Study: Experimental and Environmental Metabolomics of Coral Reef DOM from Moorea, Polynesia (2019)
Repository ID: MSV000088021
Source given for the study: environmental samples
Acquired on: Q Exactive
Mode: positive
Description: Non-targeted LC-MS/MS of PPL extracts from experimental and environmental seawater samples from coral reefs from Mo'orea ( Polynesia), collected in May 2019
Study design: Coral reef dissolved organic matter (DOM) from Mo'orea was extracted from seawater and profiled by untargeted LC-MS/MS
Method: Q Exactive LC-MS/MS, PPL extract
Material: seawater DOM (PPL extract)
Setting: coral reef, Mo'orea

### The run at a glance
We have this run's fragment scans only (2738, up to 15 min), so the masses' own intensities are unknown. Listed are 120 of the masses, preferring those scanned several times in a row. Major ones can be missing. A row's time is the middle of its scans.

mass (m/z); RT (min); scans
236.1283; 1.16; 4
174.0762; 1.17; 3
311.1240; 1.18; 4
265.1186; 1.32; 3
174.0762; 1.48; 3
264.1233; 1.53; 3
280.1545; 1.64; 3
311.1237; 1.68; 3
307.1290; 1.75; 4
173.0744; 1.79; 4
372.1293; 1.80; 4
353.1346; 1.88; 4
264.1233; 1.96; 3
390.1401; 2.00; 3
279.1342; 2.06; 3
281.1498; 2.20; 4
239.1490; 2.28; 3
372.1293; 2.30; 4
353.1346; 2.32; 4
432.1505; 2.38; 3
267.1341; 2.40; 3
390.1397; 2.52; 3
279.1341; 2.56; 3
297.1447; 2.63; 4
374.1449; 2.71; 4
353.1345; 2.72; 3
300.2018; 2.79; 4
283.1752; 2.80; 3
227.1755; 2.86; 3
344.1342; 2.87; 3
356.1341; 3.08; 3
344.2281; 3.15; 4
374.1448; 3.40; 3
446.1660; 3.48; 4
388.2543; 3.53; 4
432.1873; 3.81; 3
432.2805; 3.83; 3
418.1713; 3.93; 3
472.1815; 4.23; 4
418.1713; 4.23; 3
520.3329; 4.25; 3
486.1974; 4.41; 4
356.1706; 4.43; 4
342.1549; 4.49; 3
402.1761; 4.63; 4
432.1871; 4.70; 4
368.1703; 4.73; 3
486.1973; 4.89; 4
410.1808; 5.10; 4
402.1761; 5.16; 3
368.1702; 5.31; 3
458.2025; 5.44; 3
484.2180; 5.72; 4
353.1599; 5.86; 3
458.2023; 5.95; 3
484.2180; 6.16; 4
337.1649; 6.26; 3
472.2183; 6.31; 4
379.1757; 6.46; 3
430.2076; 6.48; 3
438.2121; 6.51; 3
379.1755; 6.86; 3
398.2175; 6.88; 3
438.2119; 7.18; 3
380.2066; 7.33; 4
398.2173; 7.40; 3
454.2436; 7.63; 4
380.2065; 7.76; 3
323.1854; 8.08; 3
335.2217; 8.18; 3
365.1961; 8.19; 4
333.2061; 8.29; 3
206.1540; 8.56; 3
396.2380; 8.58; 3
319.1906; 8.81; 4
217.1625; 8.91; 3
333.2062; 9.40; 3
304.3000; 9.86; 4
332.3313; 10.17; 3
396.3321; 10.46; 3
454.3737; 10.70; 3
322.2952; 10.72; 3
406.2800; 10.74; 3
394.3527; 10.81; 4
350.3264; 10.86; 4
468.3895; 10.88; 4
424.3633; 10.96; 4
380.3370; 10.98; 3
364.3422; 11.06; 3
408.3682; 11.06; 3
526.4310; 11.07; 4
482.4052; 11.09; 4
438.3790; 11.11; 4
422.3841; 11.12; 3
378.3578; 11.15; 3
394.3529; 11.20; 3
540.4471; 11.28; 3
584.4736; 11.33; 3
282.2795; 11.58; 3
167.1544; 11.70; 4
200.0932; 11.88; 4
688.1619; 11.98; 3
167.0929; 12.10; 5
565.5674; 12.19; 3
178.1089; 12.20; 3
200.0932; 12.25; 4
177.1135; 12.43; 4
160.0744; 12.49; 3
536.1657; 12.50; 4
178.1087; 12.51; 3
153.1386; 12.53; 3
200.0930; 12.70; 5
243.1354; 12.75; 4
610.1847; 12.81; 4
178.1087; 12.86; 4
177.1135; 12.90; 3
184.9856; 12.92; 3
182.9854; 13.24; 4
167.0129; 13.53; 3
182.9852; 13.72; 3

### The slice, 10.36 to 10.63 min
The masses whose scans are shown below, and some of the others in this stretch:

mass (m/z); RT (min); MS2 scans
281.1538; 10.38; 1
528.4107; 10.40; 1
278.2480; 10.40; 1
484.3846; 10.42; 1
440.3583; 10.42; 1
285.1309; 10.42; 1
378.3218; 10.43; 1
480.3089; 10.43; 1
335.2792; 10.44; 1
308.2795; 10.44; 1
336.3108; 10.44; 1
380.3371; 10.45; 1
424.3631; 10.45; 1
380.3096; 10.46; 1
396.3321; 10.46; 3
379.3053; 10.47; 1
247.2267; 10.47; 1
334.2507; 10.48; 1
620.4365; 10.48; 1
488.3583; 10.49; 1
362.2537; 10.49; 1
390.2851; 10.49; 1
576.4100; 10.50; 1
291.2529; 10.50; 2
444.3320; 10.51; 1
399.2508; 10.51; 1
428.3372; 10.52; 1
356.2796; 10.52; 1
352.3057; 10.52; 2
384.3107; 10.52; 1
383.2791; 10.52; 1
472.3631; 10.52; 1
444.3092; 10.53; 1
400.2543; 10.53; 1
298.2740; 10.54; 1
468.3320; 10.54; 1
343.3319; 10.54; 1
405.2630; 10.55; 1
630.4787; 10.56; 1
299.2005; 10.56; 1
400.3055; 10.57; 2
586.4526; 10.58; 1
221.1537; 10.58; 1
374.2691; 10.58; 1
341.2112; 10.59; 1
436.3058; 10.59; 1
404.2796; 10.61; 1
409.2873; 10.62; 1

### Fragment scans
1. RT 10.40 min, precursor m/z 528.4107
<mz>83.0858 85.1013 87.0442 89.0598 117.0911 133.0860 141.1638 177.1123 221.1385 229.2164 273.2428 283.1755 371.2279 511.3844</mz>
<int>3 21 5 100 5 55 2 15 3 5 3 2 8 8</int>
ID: [M+NH4]+ of C26H54O9; a weak lead is CCCCCCCCCCOCCOCCOCCOCCOCCOCCOCCOCCO or something close to it. Confidence 0.70. Class: Organooxygen compounds.
Assigned peaks:
511.3844: C26H55O9+ (NH3 lost)
371.2279: C16H35O9+ (C10H23N lost)
229.2164: C14H29O2+
177.1123: C8H17O4+
133.0860: C6H13O3+
117.0911: C6H13O2+
89.0598: C4H9O2+
87.0442: C4H7O2+
85.1013: C6H13+

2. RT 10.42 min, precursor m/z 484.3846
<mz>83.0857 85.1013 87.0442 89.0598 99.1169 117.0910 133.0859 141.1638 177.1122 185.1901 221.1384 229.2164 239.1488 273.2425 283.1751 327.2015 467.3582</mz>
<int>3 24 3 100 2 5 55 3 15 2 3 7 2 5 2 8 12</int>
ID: [M+NH4]+ of C24H50O8; a weak lead is CCCCCCCCCCOCCOCCOCCOCCOCCOCCOCCO or something close to it. Confidence 0.66. Class: Organooxygen compounds.
Assigned peaks:
467.3582: C24H51O8+ (NH3 lost)
327.2015: C14H31O8+ (C10H23N lost)
229.2164: C14H29O2+
177.1122: C8H17O4+
133.0859: C6H13O3+
117.0910: C6H13O2+
89.0598: C4H9O2+
85.1013: C6H13+

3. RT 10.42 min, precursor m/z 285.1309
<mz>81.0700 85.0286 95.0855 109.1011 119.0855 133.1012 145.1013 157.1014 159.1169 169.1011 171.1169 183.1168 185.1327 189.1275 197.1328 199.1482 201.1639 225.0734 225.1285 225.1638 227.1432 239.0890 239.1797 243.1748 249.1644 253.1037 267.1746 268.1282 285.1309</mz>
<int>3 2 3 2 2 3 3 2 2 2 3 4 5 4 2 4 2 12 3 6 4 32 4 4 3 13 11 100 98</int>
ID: Ion formula probably C18H21OS+. Confidence 0.82.
Assigned peaks:
285.1309: precursor
268.1282: C18H20S+•
239.0890: C16H15S+ (C2H6O lost)
225.1638: C17H21+ (COS lost)
225.0734: C15H13S+ (C3H8O lost)
185.1327: C14H17+ (C4H4OS lost)
183.1168: C14H15+ (C4H6OS lost)

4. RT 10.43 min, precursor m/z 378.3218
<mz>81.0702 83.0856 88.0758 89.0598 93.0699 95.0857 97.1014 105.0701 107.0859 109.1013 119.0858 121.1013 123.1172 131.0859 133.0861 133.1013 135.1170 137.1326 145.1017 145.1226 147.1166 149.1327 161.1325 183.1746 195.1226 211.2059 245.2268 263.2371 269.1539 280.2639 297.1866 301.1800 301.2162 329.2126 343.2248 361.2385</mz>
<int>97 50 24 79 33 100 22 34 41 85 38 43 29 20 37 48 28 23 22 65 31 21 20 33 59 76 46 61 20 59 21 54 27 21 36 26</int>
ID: Tentative formulas, best first: C20H44NO5+, score 0.70. Under C20H44NO5+: fragments: 280.2639 C18H34NO+, 263.2371 C18H31O+, 245.2268 C18H29+, 195.1226 C8H19O5+, 183.1746 C12H23O+, 161.1325 C12H17+, 149.1327 C11H17+, 147.1166 C11H15+, 145.1226 C8H17O2+, 145.1017 C11H13+, 137.1326 C10H17+, 135.1170 C10H15+, 133.1013 C10H13+, 131.0859 C10H11+, 123.1172 C9H15+, 121.1013 C9H13+, 119.0858 C9H11+, 109.1013 C8H13+, 107.0859 C8H11+, 105.0701 C8H9+, 97.1014 C7H13+, 95.0857 C7H11+, 93.0699 C7H9+, 83.0856 C6H11+, 81.0702 C6H9+. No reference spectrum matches.

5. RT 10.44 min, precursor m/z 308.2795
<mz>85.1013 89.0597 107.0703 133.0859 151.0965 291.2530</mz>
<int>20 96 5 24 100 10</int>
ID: [M+NH4]+ of C16H34O4; a weak lead is 2-[2-(2-decoxyethoxy)ethoxy]ethanol, CCCCCCCCCCOCCOCCOCCO or something close to it. Confidence 0.56. Class: Organooxygen compounds.
Assigned peaks:
291.2530: C16H35O4+ (NH3 lost)
151.0965: C6H15O4+ (C10H23N lost)
107.0703: C4H11O3+
85.1013: C6H13+

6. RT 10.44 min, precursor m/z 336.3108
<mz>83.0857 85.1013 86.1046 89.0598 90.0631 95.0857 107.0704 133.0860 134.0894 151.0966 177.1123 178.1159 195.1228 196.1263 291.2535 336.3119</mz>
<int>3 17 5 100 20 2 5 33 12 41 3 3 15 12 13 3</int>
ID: Likely Triethylene Glycol Monododecyl Ether, CCCCCCCCCCCCOCCOCCOCCO or a close isomer (C18H38O4, [M+NH4]+). Confidence 0.78.
Assigned peaks:
336.3119: precursor
291.2535: C16H35O4+ (C2H7N lost)
151.0966: C6H15O4+ (C12H27N lost)
107.0704: C4H11O3+
85.1013: C6H13+
Structure candidates for C18H38O4 [M+NH4]+, most likely first:
Triethylene Glycol Monododecyl Ether, CCCCCCCCCCCCOCCOCCOCCO, p=0.31
none of these, p=0.69

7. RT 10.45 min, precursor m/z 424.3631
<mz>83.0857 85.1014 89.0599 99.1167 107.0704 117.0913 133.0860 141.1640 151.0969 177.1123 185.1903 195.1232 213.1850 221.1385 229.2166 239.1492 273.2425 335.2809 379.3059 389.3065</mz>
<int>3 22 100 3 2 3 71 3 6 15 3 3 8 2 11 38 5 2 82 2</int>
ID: [M+NH4]+ of C22H46O6; a weak lead is Laureth-5, CCCCCCCCCCCCOCCOCCOCCOCCOCCO or something close to it. Confidence 0.69. Class: Organooxygen compounds.
Assigned peaks:
379.3059: C20H43O6+ (C2H7N lost)
239.1492: C10H23O6+ (C12H27N lost)
229.2166: C14H29O2+
213.1850: C13H25O2+
151.0969: C6H15O4+
85.1014: C6H13+

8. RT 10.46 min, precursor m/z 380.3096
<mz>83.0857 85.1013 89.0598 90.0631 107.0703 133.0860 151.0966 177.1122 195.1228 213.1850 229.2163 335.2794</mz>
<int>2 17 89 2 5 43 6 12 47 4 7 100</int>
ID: Likely formula C20H42O6 ([M+H]+, ion C20H43O6+). Confidence 0.83. Class: Organooxygen compounds. The selected precursor is its M+1 isotope peak.

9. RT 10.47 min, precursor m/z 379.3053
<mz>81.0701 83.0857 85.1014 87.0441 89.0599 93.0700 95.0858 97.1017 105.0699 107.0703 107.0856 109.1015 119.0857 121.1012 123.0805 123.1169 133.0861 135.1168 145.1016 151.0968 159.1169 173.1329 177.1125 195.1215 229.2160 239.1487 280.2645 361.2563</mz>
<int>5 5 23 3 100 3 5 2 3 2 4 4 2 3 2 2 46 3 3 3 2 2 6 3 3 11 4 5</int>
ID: [M+H]+ of C20H42O6; a weak lead is 2-[2-[2-[2-(2-decoxyethoxy)ethoxy]ethoxy]ethoxy]ethanol, CCCCCCCCCCOCCOCCOCCOCCOCCO or something close to it. Confidence 0.62. Class: Organooxygen compounds.
Assigned peaks:
239.1487: C10H23O6+ (C10H20 lost)
177.1125: C8H17O4+
133.0861: C6H13O3+
95.0858: C7H11+
89.0599: C4H9O2+
85.1014: C6H13+
83.0857: C6H11+
81.0701: C6H9+

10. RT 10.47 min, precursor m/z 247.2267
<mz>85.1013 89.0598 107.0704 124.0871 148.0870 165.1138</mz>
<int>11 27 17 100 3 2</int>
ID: Ion formula probably C14H31O3+. A better scan would help confirm this.

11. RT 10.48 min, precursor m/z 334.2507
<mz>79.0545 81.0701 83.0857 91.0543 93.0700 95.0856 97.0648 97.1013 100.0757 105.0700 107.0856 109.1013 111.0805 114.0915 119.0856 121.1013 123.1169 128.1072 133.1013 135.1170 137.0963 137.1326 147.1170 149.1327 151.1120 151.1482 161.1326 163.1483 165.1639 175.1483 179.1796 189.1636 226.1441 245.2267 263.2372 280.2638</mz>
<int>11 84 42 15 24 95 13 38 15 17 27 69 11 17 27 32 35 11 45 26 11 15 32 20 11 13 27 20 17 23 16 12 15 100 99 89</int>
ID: Low-mass fragments fit 165.1639 C12H21+, 163.1483 C12H19+, 161.1326 C12H17+, 151.1482 C11H19+, 151.1120 C10H15O+, 149.1327 C11H17+, 147.1170 C11H15+, 137.1326 C10H17+, 137.0963 C9H13O+, 135.1170 C10H15+, 133.1013 C10H13+, 128.1072 C7H14NO+, 123.1169 C9H15+, 121.1013 C9H13+, 119.0856 C9H11+, 114.0915 C6H12NO+, 111.0805 C7H11O+, 109.1013 C8H13+, 107.0856 C8H11+, 105.0700 C8H9+, 100.0757 C5H10NO+, 97.1013 C7H13+, 97.0648 C6H9O+, 95.0856 C7H11+, 93.0700 C7H9+, 91.0543 C7H7+, 83.0857 C6H11+, 81.0701 C6H9+, 79.0545 C6H7+. Often a marker: 91.0543 (benzyl or tropylium); isomers are possible. Tentative formulas, best first: C17H37NO3P+, score 0.15. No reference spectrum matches.

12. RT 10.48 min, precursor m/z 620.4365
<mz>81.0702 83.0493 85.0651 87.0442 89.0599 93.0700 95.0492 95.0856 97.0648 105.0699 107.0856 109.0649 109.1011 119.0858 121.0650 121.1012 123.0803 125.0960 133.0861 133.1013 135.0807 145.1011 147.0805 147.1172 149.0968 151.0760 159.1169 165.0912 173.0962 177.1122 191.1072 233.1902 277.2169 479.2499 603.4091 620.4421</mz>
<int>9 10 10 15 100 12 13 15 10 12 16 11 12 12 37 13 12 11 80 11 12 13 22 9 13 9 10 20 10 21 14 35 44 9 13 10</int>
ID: [M+NH4]+ of C32H58O10; a weak lead is CCCCCCCCc1ccc(OCCOCCOCCOCCOCCOCCOCCOCCOCCO)cc1 or something close to it. Confidence 0.51.
Assigned peaks:
620.4421: precursor
603.4091: C32H59O10+ (NH3 lost)
277.2169: C18H29O2+
233.1902: C16H25O+
191.1072: C12H15O2+
177.1122: C8H17O4+
173.0962: C12H13O+
165.0912: C10H13O2+
159.1169: C12H15+
151.0760: C9H11O2+
149.0968: C10H13O+
147.1172: C11H15+
147.0805: C10H11O+
145.1011: C11H13+
135.0807: C9H11O+
133.1013: C10H13+
133.0861: C6H13O3+
125.0960: C8H13O+
123.0803: C8H11O+
121.1012: C9H13+
121.0650: C8H9O+
119.0858: C9H11+
109.1011: C8H13+
109.0649: C7H9O+
107.0856: C8H11+
105.0699: C8H9+
97.0648: C6H9O+
95.0856: C7H11+
95.0492: C6H7O+
93.0700: C7H9+
89.0599: C4H9O2+
87.0442: C4H7O2+
85.0651: C5H9O+
83.0493: C5H7O+
81.0702: C6H9+
Structure candidates for C32H58O10 [M+NH4]+, most likely first:
CCCCCCCCc1ccc(OCCOCCOCCOCCOCCOCCOCCOCCOCCO)cc1, p=0.18
Igepal CA, CC(C)(C)CC(C)(C)c1ccc(OCCOCCOCCOCCOCCOCCOCCOCCOCCO)cc1, p=0.17
none of these, p=0.65

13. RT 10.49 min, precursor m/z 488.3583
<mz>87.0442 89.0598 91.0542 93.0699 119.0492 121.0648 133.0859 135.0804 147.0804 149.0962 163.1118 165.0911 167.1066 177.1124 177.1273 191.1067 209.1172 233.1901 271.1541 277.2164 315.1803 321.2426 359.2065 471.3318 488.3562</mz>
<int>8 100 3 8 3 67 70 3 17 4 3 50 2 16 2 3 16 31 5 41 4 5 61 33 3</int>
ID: Likely CC(C)(C)CC(C)(C)c1ccc(OCCOCCOCCOCCOCCOCCO)cc1 (C26H46O7, [M+NH4]+). Confidence 0.78. Class: Benzene and substituted derivatives.
Assigned peaks:
488.3562: precursor
471.3318: C26H47O7+ (NH3 lost)
359.2065: C18H31O7+ (piece *c1ccc(OCCOCCOCCOCCOCCOCCO)cc1)
315.1803: C16H27O6+ (C10H23NO lost)
271.1541: C14H23O5+
233.1901: C16H25O+ (piece *CCOc1ccc(C(C)(C)CC(C)(C)C)cc1)
209.1172: C12H17O3+
165.0911: C10H13O2+
149.0962: C10H13O+
147.0804: C10H11O+
121.0648: C8H9O+
93.0699: C7H9+
87.0442: C4H7O2+
Structure candidates for C26H46O7 [M+NH4]+, most likely first:
CC(C)(C)CC(C)(C)c1ccc(OCCOCCOCCOCCOCCOCCO)cc1, p=0.78
none of these, p=0.22

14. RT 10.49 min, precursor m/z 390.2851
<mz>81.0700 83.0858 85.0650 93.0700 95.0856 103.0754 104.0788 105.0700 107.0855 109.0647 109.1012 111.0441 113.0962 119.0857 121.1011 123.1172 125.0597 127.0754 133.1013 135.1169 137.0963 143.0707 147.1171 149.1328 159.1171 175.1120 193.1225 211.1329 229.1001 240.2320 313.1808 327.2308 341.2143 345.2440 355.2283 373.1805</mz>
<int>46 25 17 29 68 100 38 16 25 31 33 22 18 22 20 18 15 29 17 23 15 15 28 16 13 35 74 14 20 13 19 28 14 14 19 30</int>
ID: Ion formula probably C20H40NO6+. Confidence 0.52.
Assigned peaks:
240.2320: C15H30NO+ (C5H10O5 lost)
211.1329: C12H19O3+
193.1225: C12H17O2+
175.1120: C12H15O+
159.1171: C12H15+
149.1328: C11H17+
147.1171: C11H15+
143.0707: C7H11O3+
137.0963: C9H13O+
135.1169: C10H15+
133.1013: C10H13+
127.0754: C7H11O2+
125.0597: C7H9O2+
123.1172: C9H15+
121.1011: C9H13+
119.0857: C9H11+
113.0962: C7H13O+
111.0441: C6H7O2+
109.1012: C8H13+
109.0647: C7H9O+
107.0855: C8H11+
105.0700: C8H9+
103.0754: C5H11O2+
95.0856: C7H11+
93.0700: C7H9+
85.0650: C5H9O+
83.0858: C6H11+
81.0700: C6H9+

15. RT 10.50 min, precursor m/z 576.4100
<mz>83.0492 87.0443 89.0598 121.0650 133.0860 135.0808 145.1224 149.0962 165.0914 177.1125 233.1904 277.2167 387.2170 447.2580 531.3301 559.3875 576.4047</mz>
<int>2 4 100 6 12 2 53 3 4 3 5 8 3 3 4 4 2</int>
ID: [M+NH4]+ of C30H54O9; a weak lead is CCCCCCCCc1ccc(OCCOCCOCCOCCOCCOCCOCCOCCO)cc1 or something close to it. Confidence 0.51.
Assigned peaks:
576.4047: precursor
277.2167: C18H29O2+
233.1904: C16H25O+
165.0914: C10H13O2+
145.1224: C8H17O2+
133.0860: C6H13O3+
121.0650: C8H9O+
89.0598: C4H9O2+
Structure candidates for C30H54O9 [M+NH4]+, most likely first:
CCCCCCCCc1ccc(OCCOCCOCCOCCOCCOCCOCCOCCO)cc1, p=0.09
Anapoe-X-114, CC(C)(C)CC(C)(C)c1ccc(OCCOCCOCCOCCOCCOCCOCCOCCO)cc1, p=0.09
none of these, p=0.82

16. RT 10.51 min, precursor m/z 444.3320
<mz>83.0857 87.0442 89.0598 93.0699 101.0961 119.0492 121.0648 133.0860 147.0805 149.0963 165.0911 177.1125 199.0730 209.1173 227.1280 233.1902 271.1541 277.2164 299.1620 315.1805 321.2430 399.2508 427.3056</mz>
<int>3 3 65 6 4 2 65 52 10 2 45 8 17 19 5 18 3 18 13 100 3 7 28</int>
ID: Likely CC(C)(C)CC(C)(C)c1ccc(OCCOCCOCCOCCOCCO)cc1 (C24H42O6, [M+NH4]+). Confidence 0.76. Class: Benzene and substituted derivatives.
Assigned peaks:
427.3056: C24H43O6+ (NH3 lost)
315.1805: C16H27O6+ (piece *c1ccc(OCCOCCOCCOCCOCCO)cc1)
233.1902: C16H25O+ (piece *CCOc1ccc(C(C)(C)CC(C)(C)C)cc1)
227.1280: C12H19O4+
209.1173: C12H17O3+
165.0911: C10H13O2+
147.0805: C10H11O+
121.0648: C8H9O+
93.0699: C7H9+
Structure candidates for C24H42O6 [M+NH4]+, most likely first:
CC(C)(C)CC(C)(C)c1ccc(OCCOCCOCCOCCOCCO)cc1, p=0.76
none of these, p=0.24

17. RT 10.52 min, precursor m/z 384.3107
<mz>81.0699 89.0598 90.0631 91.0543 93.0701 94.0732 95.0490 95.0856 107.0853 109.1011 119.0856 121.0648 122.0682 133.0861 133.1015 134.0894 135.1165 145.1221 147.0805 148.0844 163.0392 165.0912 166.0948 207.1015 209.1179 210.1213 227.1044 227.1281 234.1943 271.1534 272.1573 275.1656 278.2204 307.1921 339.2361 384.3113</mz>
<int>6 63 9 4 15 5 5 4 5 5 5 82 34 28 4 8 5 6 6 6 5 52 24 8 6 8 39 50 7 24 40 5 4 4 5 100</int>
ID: Likely formula C22H38O4 ([M+NH4]+, ion C22H42NO4+). Confidence 0.86.
Assigned peaks:
384.3113: precursor
227.1281: C12H19O4+ (C10H23N lost)
209.1179: C12H17O3+
207.1015: C12H15O3+
165.0912: C10H13O2+
147.0805: C10H11O+
145.1221: C8H17O2+
135.1165: C10H15+
133.1015: C10H13+
121.0648: C8H9O+
119.0856: C9H11+
109.1011: C8H13+
107.0853: C8H11+
95.0856: C7H11+
95.0490: C6H7O+
93.0701: C7H9+
91.0543: C7H7+
81.0699: C6H9+

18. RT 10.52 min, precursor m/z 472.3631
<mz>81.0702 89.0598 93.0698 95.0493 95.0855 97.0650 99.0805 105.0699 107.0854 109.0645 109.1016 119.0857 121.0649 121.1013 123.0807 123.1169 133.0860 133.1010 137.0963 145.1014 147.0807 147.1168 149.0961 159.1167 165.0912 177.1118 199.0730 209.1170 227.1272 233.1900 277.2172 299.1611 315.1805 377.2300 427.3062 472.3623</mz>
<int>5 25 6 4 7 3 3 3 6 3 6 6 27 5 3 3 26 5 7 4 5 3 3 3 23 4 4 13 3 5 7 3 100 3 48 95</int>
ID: Likely formula C26H46O6 ([M+NH4]+, ion C26H50NO6+). Confidence 0.88.
Assigned peaks:
472.3623: precursor
427.3062: C24H43O6+ (C2H7N lost)
315.1805: C16H27O6+ (C10H23N lost)
233.1900: C16H25O+
209.1170: C12H17O3+
165.0912: C10H13O2+
147.0807: C10H11O+
137.0963: C9H13O+
133.1010: C10H13+
121.1013: C9H13+
121.0649: C8H9O+
119.0857: C9H11+
109.1016: C8H13+
107.0854: C8H11+
95.0855: C7H11+
93.0698: C7H9+
81.0702: C6H9+

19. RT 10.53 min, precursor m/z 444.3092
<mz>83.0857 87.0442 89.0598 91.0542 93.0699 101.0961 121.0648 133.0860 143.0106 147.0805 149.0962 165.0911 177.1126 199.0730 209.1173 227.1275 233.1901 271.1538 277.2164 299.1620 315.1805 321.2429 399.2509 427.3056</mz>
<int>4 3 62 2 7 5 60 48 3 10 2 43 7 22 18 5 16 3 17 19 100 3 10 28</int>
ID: Ion formula probably C20H47NO7P+. A better scan would help confirm this. Confidence 0.83.
Assigned peaks:
399.2509: C18H40O7P+ (C2H7N lost)
299.1620: C12H28O6P+ (C8H19NO lost)
277.2164: C18H29O2+
233.1901: C16H25O+
227.1275: C12H19O4+
209.1173: C12H17O3+
199.0730: C6H16O5P+
177.1126: C8H17O4+
165.0911: C10H13O2+
147.0805: C10H11O+
133.0860: C6H13O3+
121.0648: C8H9O+
101.0961: C6H13O+
93.0699: C7H9+
89.0598: C4H9O2+
83.0857: C6H11+

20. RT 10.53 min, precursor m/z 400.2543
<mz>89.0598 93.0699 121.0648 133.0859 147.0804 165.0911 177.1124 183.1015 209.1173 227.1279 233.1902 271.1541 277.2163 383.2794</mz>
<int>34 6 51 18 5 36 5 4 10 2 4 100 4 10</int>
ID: Ion formula probably C18H40O7P+. The selected precursor is its M+1 isotope peak. Confidence 0.88.

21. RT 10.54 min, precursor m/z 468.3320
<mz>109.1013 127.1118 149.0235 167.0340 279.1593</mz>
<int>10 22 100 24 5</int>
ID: Ion formula probably C26H46NO6+. Confidence 0.69.
Assigned peaks:
279.1593: C16H23O4+ (C10H23NO2 lost)
167.0340: C8H7O4+
149.0235: C8H5O3+
127.1118: C8H15O+
109.1013: C8H13+

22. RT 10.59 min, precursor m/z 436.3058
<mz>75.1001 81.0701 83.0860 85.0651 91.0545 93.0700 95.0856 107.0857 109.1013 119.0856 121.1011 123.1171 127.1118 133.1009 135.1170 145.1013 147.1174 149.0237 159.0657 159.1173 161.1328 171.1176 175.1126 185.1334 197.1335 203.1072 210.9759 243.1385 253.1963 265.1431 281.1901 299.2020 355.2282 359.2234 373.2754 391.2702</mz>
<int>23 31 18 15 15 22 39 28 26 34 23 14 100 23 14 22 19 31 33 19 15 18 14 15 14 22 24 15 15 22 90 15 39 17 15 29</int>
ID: Ion formula probably C25H42NO5+. Confidence 0.81.
Assigned peaks:
355.2282: C23H31O3+
265.1431: C15H21O4+ (C10H21NO lost)
203.1072: C13H15O2+
197.1335: C15H17+
185.1334: C14H17+
175.1126: C12H15O+
171.1176: C13H15+
161.1328: C12H17+
159.1173: C12H15+
159.0657: C7H11O4+
149.0237: C8H5O3+
147.1174: C11H15+
145.1013: C11H13+
135.1170: C10H15+
133.1009: C10H13+
127.1118: C8H15O+
123.1171: C9H15+
121.1011: C9H13+
119.0856: C9H11+
109.1013: C8H13+
107.0857: C8H11+
95.0856: C7H11+
93.0700: C7H9+
91.0545: C7H7+
85.0651: C5H9O+
83.0860: C6H11+
81.0701: C6H9+

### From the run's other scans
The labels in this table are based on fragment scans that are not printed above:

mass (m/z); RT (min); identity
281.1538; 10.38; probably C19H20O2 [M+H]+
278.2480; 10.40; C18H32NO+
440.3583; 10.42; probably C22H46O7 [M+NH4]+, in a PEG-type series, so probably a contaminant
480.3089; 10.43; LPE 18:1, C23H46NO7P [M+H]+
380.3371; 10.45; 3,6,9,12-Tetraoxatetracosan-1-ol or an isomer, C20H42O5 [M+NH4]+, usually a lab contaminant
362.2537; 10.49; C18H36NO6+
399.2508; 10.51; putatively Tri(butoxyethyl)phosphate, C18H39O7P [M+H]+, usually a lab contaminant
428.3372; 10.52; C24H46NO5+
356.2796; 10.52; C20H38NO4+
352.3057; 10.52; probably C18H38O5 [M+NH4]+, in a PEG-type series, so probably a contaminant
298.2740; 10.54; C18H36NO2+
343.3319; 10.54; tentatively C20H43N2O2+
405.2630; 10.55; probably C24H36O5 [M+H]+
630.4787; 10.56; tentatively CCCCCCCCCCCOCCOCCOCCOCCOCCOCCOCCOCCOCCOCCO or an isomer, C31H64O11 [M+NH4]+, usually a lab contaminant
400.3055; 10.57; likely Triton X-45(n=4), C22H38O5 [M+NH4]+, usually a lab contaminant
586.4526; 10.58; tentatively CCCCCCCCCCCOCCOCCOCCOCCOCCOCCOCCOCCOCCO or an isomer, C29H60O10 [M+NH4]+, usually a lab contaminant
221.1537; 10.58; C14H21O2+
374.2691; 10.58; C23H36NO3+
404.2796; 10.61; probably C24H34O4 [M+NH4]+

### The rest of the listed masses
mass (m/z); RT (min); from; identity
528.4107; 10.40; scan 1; tentatively CCCCCCCCCCOCCOCCOCCOCCOCCOCCOCCOCCO or an isomer, C26H54O9 [M+NH4]+, usually a lab contaminant
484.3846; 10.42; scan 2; tentatively CCCCCCCCCCOCCOCCOCCOCCOCCOCCOCCO or an isomer, C24H50O8 [M+NH4]+, usually a lab contaminant
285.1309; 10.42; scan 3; tentatively C18H21OS+
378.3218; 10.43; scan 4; unassigned
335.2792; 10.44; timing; probably [M+H]+ of the molecule that gives 352.3057 (C18H38O5), in a PEG-type series, so probably a contaminant
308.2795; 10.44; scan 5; tentatively 2-[2-(2-decoxyethoxy)ethoxy]ethanol or an isomer, C16H34O4 [M+NH4]+, usually a lab contaminant
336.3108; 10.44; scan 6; likely Triethylene Glycol Monododecyl Ether or an isomer, C18H38O4 [M+NH4]+, usually a lab contaminant
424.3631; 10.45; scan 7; tentatively Laureth-5 or an isomer, C22H46O6 [M+NH4]+, usually a lab contaminant
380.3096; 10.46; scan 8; perhaps an isotope peak of C20H43O6+
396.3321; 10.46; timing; probably [M+NH4]+ of the molecule that gives 379.3053 (C20H42O6), usually a lab contaminant
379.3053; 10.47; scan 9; tentatively 2-[2-[2-[2-(2-decoxyethoxy)ethoxy]ethoxy]ethoxy]ethanol or an isomer, C20H42O6 [M+H]+, usually a lab contaminant
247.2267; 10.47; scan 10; tentatively C14H31O3+
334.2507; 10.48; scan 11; unassigned
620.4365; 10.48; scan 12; tentatively CCCCCCCCc1ccc(OCCOCCOCCOCCOCCOCCOCCOCCOCCO)cc1 or an isomer, C32H58O10 [M+NH4]+, usually a lab contaminant
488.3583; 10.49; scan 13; likely CC(C)(C)CC(C)(C)c1ccc(OCCOCCOCCOCCOCCOCCO)cc1, C26H46O7 [M+NH4]+, usually a lab contaminant
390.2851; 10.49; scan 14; tentatively C20H40NO6+
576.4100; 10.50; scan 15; tentatively CCCCCCCCc1ccc(OCCOCCOCCOCCOCCOCCOCCOCCO)cc1 or an isomer, C30H54O9 [M+NH4]+, usually a lab contaminant
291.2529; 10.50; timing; probably [M+H]+ of the molecule that gives 308.2795 (tentatively 2-[2-(2-decoxyethoxy)ethoxy]ethanol or an isomer), usually a lab contaminant
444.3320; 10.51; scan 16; likely CC(C)(C)CC(C)(C)c1ccc(OCCOCCOCCOCCOCCO)cc1, C24H42O6 [M+NH4]+, usually a lab contaminant
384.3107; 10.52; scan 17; probably C22H38O4 [M+NH4]+
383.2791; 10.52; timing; probably [M+H]+ of the molecule that gives 400.3055 (likely Triton X-45(n=4)), usually a lab contaminant
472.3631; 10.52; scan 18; probably C26H46O6 [M+NH4]+
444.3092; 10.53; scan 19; tentatively C20H47NO7P+
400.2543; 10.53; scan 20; perhaps an isotope peak of C18H40O7P+
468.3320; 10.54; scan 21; tentatively C26H46NO6+
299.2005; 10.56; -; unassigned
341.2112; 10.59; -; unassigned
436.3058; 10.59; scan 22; tentatively C25H42NO5+
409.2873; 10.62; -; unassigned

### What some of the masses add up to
- At 10.44 min, 2 masses probably come from one molecule, tentatively 2-[2-(2-decoxyethoxy)ethoxy]ethanol or an isomer (C16H34O4), usually a lab contaminant: 308.2795 [M+NH4]+ and 291.2529 [M+H]+.
- At 10.47 min, 2 masses probably come from one molecule, tentatively 2-[2-[2-[2-(2-decoxyethoxy)ethoxy]ethoxy]ethoxy]ethanol or an isomer (C20H42O6), usually a lab contaminant: 379.3053 [M+H]+ and 396.3321 [M+NH4]+.
- At 10.52 min, 2 masses probably come from one molecule, C18H38O5, in a PEG-type series, so probably a contaminant: 352.3057 [M+NH4]+ and 335.2792 [M+H]+.
- At 10.57 min, 2 masses probably come from one molecule, likely Triton X-45(n=4) (C22H38O5), usually a lab contaminant: 400.3055 [M+NH4]+ and 383.2791 [M+H]+.